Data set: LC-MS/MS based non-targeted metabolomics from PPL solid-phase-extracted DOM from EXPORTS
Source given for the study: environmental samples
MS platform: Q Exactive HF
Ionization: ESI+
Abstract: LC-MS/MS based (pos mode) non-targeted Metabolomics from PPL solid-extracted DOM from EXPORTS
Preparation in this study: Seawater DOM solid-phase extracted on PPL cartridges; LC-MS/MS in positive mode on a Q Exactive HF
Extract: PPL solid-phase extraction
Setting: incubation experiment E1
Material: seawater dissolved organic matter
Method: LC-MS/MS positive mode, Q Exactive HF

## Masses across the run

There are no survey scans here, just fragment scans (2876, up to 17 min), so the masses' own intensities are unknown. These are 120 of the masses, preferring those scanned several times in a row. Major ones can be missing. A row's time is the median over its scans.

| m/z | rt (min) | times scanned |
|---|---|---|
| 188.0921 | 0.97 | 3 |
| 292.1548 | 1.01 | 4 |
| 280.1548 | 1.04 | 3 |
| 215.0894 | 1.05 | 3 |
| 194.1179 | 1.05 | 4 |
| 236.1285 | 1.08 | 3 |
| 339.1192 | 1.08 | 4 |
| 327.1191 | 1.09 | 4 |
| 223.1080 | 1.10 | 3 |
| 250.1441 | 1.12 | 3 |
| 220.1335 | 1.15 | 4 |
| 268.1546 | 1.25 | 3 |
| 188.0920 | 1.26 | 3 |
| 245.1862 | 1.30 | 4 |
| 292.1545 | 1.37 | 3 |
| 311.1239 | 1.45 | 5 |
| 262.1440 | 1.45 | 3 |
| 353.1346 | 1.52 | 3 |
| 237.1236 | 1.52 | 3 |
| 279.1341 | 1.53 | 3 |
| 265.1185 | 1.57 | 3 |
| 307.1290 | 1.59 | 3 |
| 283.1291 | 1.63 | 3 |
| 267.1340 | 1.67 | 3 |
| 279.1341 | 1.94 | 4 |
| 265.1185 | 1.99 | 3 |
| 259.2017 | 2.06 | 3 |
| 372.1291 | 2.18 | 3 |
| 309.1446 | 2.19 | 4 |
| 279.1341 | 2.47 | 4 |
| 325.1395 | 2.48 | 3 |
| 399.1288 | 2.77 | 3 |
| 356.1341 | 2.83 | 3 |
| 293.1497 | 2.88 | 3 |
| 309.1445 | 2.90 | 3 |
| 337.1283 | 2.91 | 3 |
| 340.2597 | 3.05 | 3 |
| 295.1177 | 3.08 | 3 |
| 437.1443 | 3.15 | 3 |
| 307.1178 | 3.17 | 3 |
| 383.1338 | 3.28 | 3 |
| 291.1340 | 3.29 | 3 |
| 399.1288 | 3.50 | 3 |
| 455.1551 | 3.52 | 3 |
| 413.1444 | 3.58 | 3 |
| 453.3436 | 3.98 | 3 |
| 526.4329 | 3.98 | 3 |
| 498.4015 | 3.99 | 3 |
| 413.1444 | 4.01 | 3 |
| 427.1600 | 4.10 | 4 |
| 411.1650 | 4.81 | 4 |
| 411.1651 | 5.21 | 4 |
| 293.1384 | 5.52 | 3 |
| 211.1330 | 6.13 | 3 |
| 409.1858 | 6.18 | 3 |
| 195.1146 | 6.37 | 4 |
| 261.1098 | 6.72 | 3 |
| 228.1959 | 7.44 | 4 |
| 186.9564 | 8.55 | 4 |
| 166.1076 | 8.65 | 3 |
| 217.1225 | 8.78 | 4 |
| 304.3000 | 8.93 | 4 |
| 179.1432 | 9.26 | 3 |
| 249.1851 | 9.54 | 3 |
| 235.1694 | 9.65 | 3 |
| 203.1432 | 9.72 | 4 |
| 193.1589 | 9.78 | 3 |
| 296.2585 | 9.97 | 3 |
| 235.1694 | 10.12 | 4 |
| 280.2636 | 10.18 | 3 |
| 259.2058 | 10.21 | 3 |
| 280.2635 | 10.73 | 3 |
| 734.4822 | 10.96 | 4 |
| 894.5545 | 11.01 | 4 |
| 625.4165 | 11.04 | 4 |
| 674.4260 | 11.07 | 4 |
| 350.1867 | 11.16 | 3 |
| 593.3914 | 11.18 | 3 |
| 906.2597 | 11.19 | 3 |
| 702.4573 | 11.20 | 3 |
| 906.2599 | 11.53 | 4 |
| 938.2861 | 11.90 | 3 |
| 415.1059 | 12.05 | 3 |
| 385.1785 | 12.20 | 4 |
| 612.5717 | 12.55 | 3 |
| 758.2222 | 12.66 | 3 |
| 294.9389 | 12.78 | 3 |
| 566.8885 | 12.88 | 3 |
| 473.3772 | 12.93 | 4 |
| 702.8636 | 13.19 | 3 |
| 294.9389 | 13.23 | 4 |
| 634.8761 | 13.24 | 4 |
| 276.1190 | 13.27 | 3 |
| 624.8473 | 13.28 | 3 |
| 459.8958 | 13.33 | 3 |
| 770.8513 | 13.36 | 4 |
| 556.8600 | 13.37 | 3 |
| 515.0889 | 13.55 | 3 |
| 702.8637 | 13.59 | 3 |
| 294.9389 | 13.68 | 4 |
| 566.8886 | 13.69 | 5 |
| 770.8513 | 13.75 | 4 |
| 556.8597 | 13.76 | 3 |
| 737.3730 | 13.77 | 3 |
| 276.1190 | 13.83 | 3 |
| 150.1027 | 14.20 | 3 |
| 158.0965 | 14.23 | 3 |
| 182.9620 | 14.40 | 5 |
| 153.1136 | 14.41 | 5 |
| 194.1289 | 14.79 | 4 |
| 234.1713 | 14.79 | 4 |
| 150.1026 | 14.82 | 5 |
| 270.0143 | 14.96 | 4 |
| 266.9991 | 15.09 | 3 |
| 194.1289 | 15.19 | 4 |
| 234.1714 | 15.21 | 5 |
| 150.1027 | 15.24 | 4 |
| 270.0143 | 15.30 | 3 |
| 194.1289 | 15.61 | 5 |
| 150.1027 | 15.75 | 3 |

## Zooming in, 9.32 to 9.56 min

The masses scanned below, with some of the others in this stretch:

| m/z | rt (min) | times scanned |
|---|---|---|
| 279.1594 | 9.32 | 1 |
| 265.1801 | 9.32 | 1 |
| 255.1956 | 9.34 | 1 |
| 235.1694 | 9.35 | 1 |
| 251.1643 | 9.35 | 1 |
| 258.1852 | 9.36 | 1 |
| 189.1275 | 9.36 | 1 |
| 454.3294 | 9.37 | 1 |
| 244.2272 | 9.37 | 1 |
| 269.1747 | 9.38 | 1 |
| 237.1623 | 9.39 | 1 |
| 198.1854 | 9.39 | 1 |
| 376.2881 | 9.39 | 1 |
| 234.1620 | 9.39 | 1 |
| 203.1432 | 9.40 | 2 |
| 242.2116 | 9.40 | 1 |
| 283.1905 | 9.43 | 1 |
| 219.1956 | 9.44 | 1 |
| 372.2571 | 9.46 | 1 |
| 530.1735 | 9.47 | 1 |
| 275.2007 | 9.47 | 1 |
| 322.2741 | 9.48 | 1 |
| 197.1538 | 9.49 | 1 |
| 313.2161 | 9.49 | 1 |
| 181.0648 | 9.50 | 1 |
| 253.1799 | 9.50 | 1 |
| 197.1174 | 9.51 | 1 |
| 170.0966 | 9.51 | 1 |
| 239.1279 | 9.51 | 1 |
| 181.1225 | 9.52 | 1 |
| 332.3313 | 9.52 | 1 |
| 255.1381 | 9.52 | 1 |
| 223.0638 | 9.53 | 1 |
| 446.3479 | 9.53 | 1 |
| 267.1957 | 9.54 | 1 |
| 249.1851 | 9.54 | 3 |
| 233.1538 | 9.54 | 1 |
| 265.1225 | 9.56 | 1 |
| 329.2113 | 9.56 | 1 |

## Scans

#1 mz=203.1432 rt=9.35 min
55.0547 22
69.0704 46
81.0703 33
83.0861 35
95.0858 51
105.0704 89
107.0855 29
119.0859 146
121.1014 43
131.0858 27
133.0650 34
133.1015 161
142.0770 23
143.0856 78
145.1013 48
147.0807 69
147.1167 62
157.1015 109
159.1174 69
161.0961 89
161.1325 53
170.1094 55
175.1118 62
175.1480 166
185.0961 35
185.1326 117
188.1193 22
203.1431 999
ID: Composition C14H19O+; not identified further. Confidence 1.00.
Fragment ions:
55.0547 = C4H7+
69.0704 = C5H9+
81.0703 = C6H9+
83.0861 = C6H11+
95.0858 = C7H11+
105.0704 = C8H9+
107.0855 = C8H11+
119.0859 = C9H11+
121.1014 = C9H13+
131.0858 = C10H11+
133.0650 = C9H9O+
133.1015 = C10H13+
143.0856 = C11H11+
145.1013 = C11H13+
147.0807 = C10H11O+
147.1167 = C11H15+
157.1015 = C12H13+
159.1174 = C12H15+
161.0961 = C11H13O+
161.1325 = C12H17+
170.1094 = C13H14+•
175.1118 = C12H15O+
175.1480 = C13H19+
185.1326 = C14H17+
188.1193 = C13H16O+•
203.1431 = C14H19O+ precursor

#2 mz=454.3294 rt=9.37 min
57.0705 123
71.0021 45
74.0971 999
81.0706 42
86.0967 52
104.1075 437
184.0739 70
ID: Tentatively the lipid LPC O-14:0 (C22H48NO6P, [M+H]+). Confidence 0.60.
Fragment ions:
57.0705 = C4H9+
74.0971 = C4H12N+
81.0706 = C6H9+
86.0967 = C5H12N+
104.1075 = C5H14NO+
184.0739 = C5H15NO4P+

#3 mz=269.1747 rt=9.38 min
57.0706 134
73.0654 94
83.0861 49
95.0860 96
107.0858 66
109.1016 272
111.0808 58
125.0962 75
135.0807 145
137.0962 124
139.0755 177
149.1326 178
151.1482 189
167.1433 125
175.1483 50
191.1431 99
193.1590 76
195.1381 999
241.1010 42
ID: Ion C15H25O4+, likely [M+H]+ of C15H24O4; structure open. Confidence 0.91.
Fragment ions:
57.0706 = C4H9+
73.0654 = C4H9O+
83.0861 = C6H11+
95.0860 = C7H11+
107.0858 = C8H11+
109.1016 = C8H13+
111.0808 = C7H11O+
125.0962 = C8H13O+
135.0807 = C9H11O+
137.0962 = C9H13O+
139.0755 = C8H11O2+
149.1326 = C11H17+
151.1482 = C11H19+
167.1433 = C11H19O+
175.1483 = C13H19+
191.1431 = C13H19O+
193.1590 = C13H21O+
195.1381 = C12H19O2+

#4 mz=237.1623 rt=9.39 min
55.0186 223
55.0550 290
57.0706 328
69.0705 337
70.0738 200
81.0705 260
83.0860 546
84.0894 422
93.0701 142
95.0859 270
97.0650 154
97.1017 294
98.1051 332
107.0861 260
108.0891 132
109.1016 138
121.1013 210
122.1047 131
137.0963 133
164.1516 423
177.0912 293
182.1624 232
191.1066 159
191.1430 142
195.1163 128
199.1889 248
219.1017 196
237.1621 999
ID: Precursor loses C3H6 to 195.1163. Fragments with one fitting formula: 121.1013 C9H13+, 109.1016 C8H13+, 107.0861 C8H11+, 97.1017 C7H13+, 95.0859 C7H11+, 93.0701 C7H9+, 83.0860 C6H11+, 81.0705 C6H9+, 69.0705 C5H9+.

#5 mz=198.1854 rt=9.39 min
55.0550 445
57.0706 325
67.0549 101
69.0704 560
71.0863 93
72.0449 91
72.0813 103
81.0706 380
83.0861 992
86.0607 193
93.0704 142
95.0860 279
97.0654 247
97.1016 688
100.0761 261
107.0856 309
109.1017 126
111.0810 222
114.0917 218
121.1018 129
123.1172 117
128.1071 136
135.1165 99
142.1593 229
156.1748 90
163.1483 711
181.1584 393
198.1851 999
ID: Composition C12H24NO+; not identified further. Confidence 1.00. Likely class: Fatty Acyls.
Fragment ions:
55.0550 = C4H7+
57.0706 = C4H9+
67.0549 = C5H7+
69.0704 = C5H9+
71.0863 = C5H11+
72.0449 = C3H6NO+
72.0813 = C4H10N+
81.0706 = C6H9+
83.0861 = C6H11+
86.0607 = C4H8NO+
93.0704 = C7H9+
95.0860 = C7H11+
97.0654 = C6H9O+
97.1016 = C7H13+
100.0761 = C5H10NO+
107.0856 = C8H11+
109.1017 = C8H13+
111.0810 = C7H11O+
114.0917 = C6H12NO+
121.1018 = C9H13+
123.1172 = C9H15+
128.1071 = C7H14NO+
135.1165 = C10H15+
142.1593 = C9H20N+
156.1748 = C10H22N+
163.1483 = C12H19+
181.1584 = C12H21O+
198.1851 = C12H24NO+ precursor

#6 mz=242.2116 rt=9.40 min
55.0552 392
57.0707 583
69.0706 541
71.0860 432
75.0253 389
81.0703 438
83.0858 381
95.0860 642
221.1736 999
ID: Composition C14H28NO2+; not identified further. Confidence 0.97.
Fragment ions:
55.0552 = C4H7+
57.0707 = C4H9+
69.0706 = C5H9+
71.0860 = C5H11+
81.0703 = C6H9+
83.0858 = C6H11+
95.0860 = C7H11+

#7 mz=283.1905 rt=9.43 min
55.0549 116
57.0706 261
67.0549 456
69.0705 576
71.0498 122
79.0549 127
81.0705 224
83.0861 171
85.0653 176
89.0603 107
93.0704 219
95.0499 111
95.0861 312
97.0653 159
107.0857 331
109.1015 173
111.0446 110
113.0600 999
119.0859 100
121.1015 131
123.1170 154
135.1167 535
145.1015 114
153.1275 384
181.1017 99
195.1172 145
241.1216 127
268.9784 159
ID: Ion C16H27O4+, likely [M+H]+ of C16H26O4; structure open. Confidence 0.72.
Fragment ions:
55.0549 = C4H7+
57.0706 = C4H9+
67.0549 = C5H7+
69.0705 = C5H9+
71.0498 = C4H7O+
79.0549 = C6H7+
81.0705 = C6H9+
83.0861 = C6H11+
85.0653 = C5H9O+
93.0704 = C7H9+
95.0499 = C6H7O+
95.0861 = C7H11+
97.0653 = C6H9O+
107.0857 = C8H11+
109.1015 = C8H13+
111.0446 = C6H7O2+
113.0600 = C6H9O2+
119.0859 = C9H11+
121.1015 = C9H13+
123.1170 = C9H15+
135.1167 = C10H15+
145.1015 = C11H13+
153.1275 = C10H17O+
181.1017 = C14H13+
195.1172 = C15H15+

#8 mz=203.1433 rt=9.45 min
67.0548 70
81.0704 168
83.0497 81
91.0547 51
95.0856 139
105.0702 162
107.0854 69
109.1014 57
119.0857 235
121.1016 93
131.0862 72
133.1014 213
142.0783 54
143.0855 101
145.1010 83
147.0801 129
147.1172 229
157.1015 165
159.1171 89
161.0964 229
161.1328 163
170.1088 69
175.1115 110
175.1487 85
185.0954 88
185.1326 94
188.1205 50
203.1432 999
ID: Composition C14H19O+; not identified further. Confidence 1.00.
Fragment ions:
67.0548 = C5H7+
81.0704 = C6H9+
83.0497 = C5H7O+
91.0547 = C7H7+
95.0856 = C7H11+
105.0702 = C8H9+
107.0854 = C8H11+
109.1014 = C8H13+
119.0857 = C9H11+
121.1016 = C9H13+
131.0862 = C10H11+
133.1014 = C10H13+
142.0783 = C11H10+•
143.0855 = C11H11+
145.1010 = C11H13+
147.0801 = C10H11O+
147.1172 = C11H15+
157.1015 = C12H13+
159.1171 = C12H15+
161.0964 = C11H13O+
161.1328 = C12H17+
170.1088 = C13H14+•
175.1115 = C12H15O+
175.1487 = C13H19+
185.1326 = C14H17+
188.1205 = C13H16O+•
203.1432 = C14H19O+ precursor

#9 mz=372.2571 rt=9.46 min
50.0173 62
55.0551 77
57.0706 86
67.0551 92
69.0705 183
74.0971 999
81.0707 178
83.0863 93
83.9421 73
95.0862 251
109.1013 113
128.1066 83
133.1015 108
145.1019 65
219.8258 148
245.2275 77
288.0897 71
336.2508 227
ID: Formula candidates: C20H38NO3S+ 0.84. Top candidate: [M+H]+ of C20H37NO3S. If C20H38NO3S+: assigned ions: 245.2275 C18H29+, 145.1019 C11H13+, 133.1015 C10H13+, 128.1066 C7H14NO+, 109.1013 C8H13+, 95.0862 C7H11+, 83.0863 C6H11+, 81.0707 C6H9+, 74.0971 C4H12N+, 69.0705 C5H9+, 67.0551 C5H7+, 57.0706 C4H9+, 55.0551 C4H7+.

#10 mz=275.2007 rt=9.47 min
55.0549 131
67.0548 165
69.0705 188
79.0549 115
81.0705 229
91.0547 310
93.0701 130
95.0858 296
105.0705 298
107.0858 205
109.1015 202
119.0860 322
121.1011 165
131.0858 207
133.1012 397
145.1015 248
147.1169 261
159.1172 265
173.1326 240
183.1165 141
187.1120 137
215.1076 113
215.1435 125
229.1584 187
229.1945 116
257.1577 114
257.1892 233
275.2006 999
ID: Composition C18H27O2+; not identified further. Confidence 1.00. Likely class: Fatty Acyls.
Fragment ions:
55.0549 = C4H7+
67.0548 = C5H7+
69.0705 = C5H9+
79.0549 = C6H7+
81.0705 = C6H9+
91.0547 = C7H7+
93.0701 = C7H9+
95.0858 = C7H11+
105.0705 = C8H9+
107.0858 = C8H11+
109.1015 = C8H13+
119.0860 = C9H11+
121.1011 = C9H13+
131.0858 = C10H11+
133.1012 = C10H13+
145.1015 = C11H13+
147.1169 = C11H15+
159.1172 = C12H15+
173.1326 = C13H17+
187.1120 = C13H15O+
215.1435 = C15H19O+
275.2006 = C18H27O2+ precursor

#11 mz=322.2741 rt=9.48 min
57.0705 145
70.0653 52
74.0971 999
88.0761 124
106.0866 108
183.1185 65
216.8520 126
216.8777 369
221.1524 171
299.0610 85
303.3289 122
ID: Composition C20H36NO2+; not identified further. Confidence 1.00.
Fragment ions:
57.0705 = C4H9+
70.0653 = C4H8N+
74.0971 = C4H12N+
88.0761 = C4H10NO+
106.0866 = C4H12NO2+

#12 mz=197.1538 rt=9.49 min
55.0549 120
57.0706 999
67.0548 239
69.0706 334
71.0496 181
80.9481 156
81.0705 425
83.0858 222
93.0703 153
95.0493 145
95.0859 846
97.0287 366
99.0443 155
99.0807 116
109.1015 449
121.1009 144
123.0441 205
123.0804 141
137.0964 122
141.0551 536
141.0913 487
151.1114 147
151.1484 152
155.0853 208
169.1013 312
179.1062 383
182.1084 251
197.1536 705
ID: Composition C12H21O2+; not identified further. Confidence 1.00.
Fragment ions:
55.0549 = C4H7+
57.0706 = C4H9+
67.0548 = C5H7+
69.0706 = C5H9+
71.0496 = C4H7O+
81.0705 = C6H9+
83.0858 = C6H11+
93.0703 = C7H9+
95.0493 = C6H7O+
95.0859 = C7H11+
97.0287 = C5H5O2+
99.0443 = C5H7O2+
99.0807 = C6H11O+
109.1015 = C8H13+
121.1009 = C9H13+
123.0804 = C8H11O+
137.0964 = C9H13O+
141.0913 = C8H13O2+
151.1114 = C10H15O+
151.1484 = C11H19+
197.1536 = C12H21O2+ precursor

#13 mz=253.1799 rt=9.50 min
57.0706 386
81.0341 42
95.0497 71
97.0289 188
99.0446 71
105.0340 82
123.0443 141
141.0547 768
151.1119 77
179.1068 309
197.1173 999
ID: Ion C15H25O3+, likely [M+H]+ of C15H24O3; structure open. Confidence 0.95.
Fragment ions:
57.0706 = C4H9+
81.0341 = C5H5O+
95.0497 = C6H7O+
97.0289 = C5H5O2+
99.0446 = C5H7O2+
105.0340 = C7H5O+
123.0443 = C7H7O2+
141.0547 = C7H9O3+
151.1119 = C10H15O+
179.1068 = C11H15O2+
197.1173 = C11H17O3+
Possible structures for C15H24O3 [M+H]+ (probability):
0.09 5,7-ditert-butyl-8-oxabicyclo[3.2.1]octane-3,6-dione, CC(C)(C)C1C(=O)C2(C(C)(C)C)CC(=O)CC1O2
0.04 CC(C)(C)CC(=O)C=CC=CC(=O)OC(C)(C)C (in silico)
0.87 something else

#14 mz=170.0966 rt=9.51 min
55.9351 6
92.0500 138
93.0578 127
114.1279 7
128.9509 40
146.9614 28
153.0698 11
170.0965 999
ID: Composition C12H12N+; not identified further. Confidence 1.00. Likely class: Benzene and substituted derivatives.
Fragment ions:
92.0500 = C6H6N+
93.0578 = C6H7N+•
153.0698 = C12H9+
170.0965 = C12H12N+ precursor

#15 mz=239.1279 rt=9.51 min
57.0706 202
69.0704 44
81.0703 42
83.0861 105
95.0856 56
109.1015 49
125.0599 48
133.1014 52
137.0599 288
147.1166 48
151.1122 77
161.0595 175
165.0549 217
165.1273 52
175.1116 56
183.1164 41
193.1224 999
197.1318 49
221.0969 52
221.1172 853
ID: Ion C13H19O4+, likely [M+H]+ of C13H18O4; structure open. Confidence 0.98.
Fragment ions:
57.0706 = C4H9+
69.0704 = C5H9+
81.0703 = C6H9+
83.0861 = C6H11+
95.0856 = C7H11+
109.1015 = C8H13+
125.0599 = C7H9O2+
133.1014 = C10H13+
137.0599 = C8H9O2+
147.1166 = C11H15+
151.1122 = C10H15O+
161.0595 = C10H9O2+
165.0549 = C9H9O3+
165.1273 = C11H17O+
175.1116 = C12H15O+
193.1224 = C12H17O2+
221.1172 = C13H17O3+

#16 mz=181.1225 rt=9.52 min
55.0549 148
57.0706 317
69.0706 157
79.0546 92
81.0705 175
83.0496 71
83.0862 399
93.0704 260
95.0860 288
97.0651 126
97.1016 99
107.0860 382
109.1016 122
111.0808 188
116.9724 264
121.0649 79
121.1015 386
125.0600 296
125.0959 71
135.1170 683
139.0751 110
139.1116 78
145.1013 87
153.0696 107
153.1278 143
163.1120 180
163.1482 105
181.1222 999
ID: Ion C11H17O2+, likely [M+H]+ of C11H16O2; structure open. Confidence 0.99.
Fragment ions:
55.0549 = C4H7+
57.0706 = C4H9+
69.0706 = C5H9+
79.0546 = C6H7+
81.0705 = C6H9+
83.0496 = C5H7O+
83.0862 = C6H11+
93.0704 = C7H9+
95.0860 = C7H11+
97.0651 = C6H9O+
97.1016 = C7H13+
107.0860 = C8H11+
109.1016 = C8H13+
111.0808 = C7H11O+
121.0649 = C8H9O+
121.1015 = C9H13+
125.0600 = C7H9O2+
125.0959 = C8H13O+
135.1170 = C10H15+
139.0751 = C8H11O2+
139.1116 = C9H15O+
145.1013 = C11H13+
153.1278 = C10H17O+
163.1120 = C11H15O+
181.1222 = C11H17O2+ precursor

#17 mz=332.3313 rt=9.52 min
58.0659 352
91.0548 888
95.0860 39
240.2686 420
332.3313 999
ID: [M]+ of C23H42N: Benzyl-dimethyl-tetradecylammonium, CCCCCCCCCCCCCC[N+](C)(C)Cc1ccccc1, or an isomer much like it. Confidence 0.96. Likely class: Benzene and substituted derivatives.
Fragment ions:
58.0659 = C3H8N+
91.0548 = C7H7+
95.0860 = C7H11+
240.2686 = C16H34N+
332.3313 = C23H42N+ precursor

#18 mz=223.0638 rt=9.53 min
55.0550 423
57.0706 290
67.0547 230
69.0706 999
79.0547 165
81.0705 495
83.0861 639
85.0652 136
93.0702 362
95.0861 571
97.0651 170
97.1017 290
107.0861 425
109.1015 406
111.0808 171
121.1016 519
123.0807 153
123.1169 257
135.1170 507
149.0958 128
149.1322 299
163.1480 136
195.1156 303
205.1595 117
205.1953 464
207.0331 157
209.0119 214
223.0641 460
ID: Fragments with one fitting formula: 111.0808 C7H11O+, 107.0861 C8H11+, 97.1017 C7H13+, 97.0651 C6H9O+, 95.0861 C7H11+, 93.0702 C7H9+, 85.0652 C5H9O+, 83.0861 C6H11+, 81.0705 C6H9+, 79.0547 C6H7+, 69.0706 C5H9+, 67.0547 C5H7+.

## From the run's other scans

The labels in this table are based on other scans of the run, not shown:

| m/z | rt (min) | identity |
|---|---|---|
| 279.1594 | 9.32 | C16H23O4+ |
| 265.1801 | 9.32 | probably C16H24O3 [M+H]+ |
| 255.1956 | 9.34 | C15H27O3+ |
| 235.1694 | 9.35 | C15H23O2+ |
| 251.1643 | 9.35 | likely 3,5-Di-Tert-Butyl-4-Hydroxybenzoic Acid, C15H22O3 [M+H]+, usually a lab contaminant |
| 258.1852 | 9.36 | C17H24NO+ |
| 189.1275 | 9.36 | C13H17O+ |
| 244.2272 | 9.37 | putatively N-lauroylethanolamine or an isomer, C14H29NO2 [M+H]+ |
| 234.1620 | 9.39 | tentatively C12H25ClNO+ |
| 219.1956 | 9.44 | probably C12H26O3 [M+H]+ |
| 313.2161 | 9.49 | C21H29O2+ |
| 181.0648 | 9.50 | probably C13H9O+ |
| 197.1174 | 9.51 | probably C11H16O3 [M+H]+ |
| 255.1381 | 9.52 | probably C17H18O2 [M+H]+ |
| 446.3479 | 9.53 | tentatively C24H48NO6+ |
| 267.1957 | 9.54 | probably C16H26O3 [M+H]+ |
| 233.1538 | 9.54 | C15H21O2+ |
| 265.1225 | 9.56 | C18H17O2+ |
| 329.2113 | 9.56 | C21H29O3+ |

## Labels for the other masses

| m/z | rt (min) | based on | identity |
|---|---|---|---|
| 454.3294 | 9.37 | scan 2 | tentatively LPC O-14:0, C22H48NO6P [M+H]+ |
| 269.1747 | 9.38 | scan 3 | probably C15H24O4 [M+H]+ |
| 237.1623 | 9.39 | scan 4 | unassigned |
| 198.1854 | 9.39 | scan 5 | C12H24NO+ |
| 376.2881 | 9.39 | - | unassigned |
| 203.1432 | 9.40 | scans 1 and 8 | C14H19O+ |
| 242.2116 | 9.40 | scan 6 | C14H28NO2+ |
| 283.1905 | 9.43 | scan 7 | probably C16H26O4 [M+H]+ |
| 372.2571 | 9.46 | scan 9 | unassigned |
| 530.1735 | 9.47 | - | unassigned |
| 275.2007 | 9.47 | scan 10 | C18H27O2+ |
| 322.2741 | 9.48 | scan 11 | C20H36NO2+ |
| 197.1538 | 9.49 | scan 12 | C12H21O2+ |
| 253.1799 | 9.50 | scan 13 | probably C15H24O3 [M+H]+ |
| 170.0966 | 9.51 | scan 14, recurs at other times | C12H12N+ (perhaps background, or a peak's tail) |
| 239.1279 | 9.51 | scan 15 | probably C13H18O4 [M+H]+ |
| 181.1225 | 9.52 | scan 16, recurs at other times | probably C11H16O2 [M+H]+ (perhaps background, or a peak's tail) |
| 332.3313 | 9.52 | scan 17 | Benzyl-dimethyl-tetradecylammonium or an isomer, C23H42N [M]+, usually a lab contaminant |
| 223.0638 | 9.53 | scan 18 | unassigned |
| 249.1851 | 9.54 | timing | probably [M+H-H2O]+ of the molecule that gives 267.1957 (C16H26O3) |

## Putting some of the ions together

- At 9.54 min, 2 masses probably come from one molecule, C16H26O3: 267.1957 [M+H]+ and 249.1851 [M+H-H2O]+.